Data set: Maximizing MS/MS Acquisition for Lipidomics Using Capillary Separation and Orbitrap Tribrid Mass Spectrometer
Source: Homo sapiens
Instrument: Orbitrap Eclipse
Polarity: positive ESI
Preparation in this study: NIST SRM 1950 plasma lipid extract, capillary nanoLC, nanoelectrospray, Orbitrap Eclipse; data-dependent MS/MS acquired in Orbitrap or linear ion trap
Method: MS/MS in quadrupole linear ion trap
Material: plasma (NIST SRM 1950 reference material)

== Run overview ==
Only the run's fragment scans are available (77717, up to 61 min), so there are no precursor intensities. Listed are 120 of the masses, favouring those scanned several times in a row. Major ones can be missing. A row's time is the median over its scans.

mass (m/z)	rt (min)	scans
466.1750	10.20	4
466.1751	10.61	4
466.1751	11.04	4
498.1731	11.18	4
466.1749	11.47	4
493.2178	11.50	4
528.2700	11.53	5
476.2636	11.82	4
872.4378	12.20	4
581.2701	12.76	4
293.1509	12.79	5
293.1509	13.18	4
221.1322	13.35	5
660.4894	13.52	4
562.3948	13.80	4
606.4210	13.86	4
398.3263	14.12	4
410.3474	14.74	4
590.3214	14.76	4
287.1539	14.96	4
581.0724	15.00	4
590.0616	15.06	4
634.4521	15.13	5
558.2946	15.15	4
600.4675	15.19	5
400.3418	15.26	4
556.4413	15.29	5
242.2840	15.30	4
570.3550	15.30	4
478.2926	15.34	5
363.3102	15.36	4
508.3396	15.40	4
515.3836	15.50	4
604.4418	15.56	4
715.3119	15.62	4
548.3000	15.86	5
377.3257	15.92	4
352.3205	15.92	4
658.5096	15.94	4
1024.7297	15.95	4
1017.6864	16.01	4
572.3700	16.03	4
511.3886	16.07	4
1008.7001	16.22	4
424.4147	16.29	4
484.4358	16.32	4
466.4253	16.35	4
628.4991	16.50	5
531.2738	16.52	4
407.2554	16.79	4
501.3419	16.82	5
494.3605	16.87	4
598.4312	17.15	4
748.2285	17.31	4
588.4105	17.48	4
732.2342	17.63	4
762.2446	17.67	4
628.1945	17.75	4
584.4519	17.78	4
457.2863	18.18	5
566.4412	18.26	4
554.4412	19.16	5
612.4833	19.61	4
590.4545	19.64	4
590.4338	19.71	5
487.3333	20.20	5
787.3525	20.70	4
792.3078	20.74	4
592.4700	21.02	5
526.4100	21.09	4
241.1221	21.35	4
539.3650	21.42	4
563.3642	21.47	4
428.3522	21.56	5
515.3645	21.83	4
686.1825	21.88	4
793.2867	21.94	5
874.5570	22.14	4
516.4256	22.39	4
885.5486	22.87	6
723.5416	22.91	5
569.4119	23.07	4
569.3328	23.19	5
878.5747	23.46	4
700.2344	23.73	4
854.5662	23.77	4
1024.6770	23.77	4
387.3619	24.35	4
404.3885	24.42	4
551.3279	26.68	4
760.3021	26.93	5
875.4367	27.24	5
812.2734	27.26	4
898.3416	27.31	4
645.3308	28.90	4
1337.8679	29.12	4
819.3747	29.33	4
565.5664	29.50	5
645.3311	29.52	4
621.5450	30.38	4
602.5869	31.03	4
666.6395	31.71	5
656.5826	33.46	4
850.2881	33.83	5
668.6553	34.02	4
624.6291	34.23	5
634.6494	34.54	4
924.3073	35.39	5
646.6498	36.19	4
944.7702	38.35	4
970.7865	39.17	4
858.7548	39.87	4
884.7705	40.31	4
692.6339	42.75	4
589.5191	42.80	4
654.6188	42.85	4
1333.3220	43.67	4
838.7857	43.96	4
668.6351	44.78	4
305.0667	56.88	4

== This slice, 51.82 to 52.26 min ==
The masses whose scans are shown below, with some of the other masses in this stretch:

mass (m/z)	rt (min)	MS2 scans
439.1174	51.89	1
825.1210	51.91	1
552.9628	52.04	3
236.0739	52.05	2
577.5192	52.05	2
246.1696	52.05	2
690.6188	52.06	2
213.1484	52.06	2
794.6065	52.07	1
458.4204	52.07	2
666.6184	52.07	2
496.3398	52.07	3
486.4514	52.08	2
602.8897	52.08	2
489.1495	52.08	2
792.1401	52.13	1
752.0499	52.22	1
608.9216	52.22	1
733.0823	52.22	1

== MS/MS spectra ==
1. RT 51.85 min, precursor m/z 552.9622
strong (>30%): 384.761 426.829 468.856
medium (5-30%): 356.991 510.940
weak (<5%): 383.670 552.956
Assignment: Likely inorganic or metal-containing ion.

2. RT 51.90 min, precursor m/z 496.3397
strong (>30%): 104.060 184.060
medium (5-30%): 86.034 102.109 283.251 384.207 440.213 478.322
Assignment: Best ion formula, uncertain: C24H51NO7P+.
Annotated peaks: 184.060 C8H10NO4+

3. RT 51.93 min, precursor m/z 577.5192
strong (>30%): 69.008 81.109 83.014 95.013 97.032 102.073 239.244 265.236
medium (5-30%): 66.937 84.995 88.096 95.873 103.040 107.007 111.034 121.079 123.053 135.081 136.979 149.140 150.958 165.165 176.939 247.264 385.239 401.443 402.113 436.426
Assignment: No formula scored well. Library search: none.

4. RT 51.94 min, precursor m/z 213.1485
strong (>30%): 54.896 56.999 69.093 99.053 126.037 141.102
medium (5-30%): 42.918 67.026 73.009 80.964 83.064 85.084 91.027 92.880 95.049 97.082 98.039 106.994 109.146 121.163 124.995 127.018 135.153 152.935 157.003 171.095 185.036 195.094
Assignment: No formula scored well. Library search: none.

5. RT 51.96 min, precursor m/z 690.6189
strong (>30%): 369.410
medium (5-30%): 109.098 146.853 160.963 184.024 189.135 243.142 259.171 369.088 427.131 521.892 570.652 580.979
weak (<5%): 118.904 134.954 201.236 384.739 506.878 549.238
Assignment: Best ion formula, uncertain: C47H80NO2+.

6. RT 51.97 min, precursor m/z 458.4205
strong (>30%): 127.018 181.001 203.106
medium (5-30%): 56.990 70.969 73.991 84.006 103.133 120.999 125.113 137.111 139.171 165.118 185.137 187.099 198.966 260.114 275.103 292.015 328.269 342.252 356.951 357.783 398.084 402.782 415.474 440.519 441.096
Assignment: Best ion formula, uncertain: C27H56NO4+. Some main peaks are unassigned, so the spectrum may be mixed.

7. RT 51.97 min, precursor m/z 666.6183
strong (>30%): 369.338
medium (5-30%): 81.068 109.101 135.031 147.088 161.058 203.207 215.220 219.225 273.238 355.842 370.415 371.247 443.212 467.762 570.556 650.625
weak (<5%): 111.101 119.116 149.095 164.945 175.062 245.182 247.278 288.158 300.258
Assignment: Best ion formula, uncertain: C45H80NO2+. This scan alone may not settle the call.
Annotated peaks: 109.101 C8H13+ | 369.338 C26H43N+•

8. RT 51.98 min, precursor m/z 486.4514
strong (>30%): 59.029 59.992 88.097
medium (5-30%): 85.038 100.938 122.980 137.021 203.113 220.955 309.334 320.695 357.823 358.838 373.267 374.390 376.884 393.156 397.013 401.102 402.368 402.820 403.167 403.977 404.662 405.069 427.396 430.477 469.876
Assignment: Best ion formula, uncertain: C29H60NO4+. Some main peaks are unassigned, so the spectrum may be mixed.

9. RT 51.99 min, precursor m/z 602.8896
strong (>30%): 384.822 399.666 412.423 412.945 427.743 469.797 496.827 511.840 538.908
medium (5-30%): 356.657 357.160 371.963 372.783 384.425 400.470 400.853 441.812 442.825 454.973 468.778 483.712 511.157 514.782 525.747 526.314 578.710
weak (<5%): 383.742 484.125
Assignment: Likely inorganic or metal-containing ion.

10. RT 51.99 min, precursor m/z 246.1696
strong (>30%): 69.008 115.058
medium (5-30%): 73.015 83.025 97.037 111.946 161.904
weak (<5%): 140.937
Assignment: Best ion formula, uncertain: C12H24NO4+. Some main peaks are unassigned, so the spectrum may be mixed.

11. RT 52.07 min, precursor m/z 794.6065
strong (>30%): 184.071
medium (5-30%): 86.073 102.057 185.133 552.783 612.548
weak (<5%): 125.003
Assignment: Best ion formula, uncertain: C46H85NO7P+.

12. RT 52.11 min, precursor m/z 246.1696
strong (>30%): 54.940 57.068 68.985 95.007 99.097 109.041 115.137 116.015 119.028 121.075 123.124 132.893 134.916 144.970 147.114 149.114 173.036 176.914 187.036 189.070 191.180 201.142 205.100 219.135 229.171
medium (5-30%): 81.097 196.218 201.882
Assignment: Best ion formula, uncertain: C12H24NO4+. Some main peaks are unassigned, so the spectrum may be mixed.

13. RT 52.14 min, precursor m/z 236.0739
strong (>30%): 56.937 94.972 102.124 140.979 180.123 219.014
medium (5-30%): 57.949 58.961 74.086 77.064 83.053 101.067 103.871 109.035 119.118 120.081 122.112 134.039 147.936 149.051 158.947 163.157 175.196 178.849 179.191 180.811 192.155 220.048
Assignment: No formula scored well. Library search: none.

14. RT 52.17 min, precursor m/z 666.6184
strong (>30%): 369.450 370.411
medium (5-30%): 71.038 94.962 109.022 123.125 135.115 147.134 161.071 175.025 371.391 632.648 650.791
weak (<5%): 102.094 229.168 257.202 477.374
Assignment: Best ion formula, uncertain: C45H80NO2+. Some main peaks are unassigned, so the spectrum may be mixed.

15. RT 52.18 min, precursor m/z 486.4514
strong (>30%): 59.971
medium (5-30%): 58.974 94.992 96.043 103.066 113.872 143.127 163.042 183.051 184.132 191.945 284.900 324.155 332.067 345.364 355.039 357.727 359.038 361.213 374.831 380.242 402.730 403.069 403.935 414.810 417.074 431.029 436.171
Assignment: Best ion formula, uncertain: C29H60NO4+. Some main peaks are unassigned, so the spectrum may be mixed.

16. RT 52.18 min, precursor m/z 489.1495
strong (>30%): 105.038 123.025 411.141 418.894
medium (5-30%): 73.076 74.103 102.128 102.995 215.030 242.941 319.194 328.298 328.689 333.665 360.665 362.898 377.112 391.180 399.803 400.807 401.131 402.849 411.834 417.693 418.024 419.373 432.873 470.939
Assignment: No formula scored well. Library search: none.

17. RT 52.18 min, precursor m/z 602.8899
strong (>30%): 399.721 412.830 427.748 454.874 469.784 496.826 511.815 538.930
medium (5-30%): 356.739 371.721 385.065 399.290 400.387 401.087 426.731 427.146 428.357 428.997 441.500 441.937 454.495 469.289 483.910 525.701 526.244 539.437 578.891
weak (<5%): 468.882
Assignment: Likely inorganic or metal-containing ion.

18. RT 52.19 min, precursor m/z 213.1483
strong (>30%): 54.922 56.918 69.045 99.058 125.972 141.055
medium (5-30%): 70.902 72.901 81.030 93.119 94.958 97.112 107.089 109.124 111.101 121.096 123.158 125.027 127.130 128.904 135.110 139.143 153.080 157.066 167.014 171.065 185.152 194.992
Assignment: Precursor loses CO to 185.152. No formula scored well. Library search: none.

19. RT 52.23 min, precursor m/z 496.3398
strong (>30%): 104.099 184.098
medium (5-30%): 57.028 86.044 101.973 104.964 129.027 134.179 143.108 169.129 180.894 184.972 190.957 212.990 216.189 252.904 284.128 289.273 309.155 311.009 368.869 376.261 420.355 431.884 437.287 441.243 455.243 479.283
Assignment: Best ion formula, uncertain: C24H51NO7P+. This scan alone may not settle the call. Some main peaks are unassigned, so the spectrum may be mixed.

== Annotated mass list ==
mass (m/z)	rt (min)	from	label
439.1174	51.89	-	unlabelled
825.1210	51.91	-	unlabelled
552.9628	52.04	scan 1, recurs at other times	probably an inorganic or metal-containing ion (perhaps background, or a peak's tail)
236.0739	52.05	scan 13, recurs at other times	unlabelled (perhaps background, or a peak's tail)
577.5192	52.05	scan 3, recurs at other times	unlabelled (perhaps background, or a peak's tail)
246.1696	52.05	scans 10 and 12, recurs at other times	tentatively C12H24NO4+ (the spectrum may be mixed) (perhaps background, or a peak's tail)
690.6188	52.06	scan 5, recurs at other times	tentatively C47H80NO2+ (perhaps background, or a peak's tail)
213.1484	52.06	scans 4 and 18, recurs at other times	unlabelled (perhaps background, or a peak's tail)
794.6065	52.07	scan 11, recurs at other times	tentatively C46H85NO7P+ (perhaps background, or a peak's tail)
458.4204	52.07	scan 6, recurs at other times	tentatively C27H56NO4+ (the spectrum may be mixed) (perhaps background, or a peak's tail)
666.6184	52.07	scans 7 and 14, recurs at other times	tentatively C45H80NO2+ (perhaps background, or a peak's tail)
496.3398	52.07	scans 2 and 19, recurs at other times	tentatively C24H51NO7P+ (perhaps background, or a peak's tail)
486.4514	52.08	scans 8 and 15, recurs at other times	tentatively C29H60NO4+ (the spectrum may be mixed) (perhaps background, or a peak's tail)
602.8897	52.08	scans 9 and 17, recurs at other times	probably an inorganic or metal-containing ion (perhaps background, or a peak's tail)
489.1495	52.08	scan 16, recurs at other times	unlabelled (perhaps background, or a peak's tail)
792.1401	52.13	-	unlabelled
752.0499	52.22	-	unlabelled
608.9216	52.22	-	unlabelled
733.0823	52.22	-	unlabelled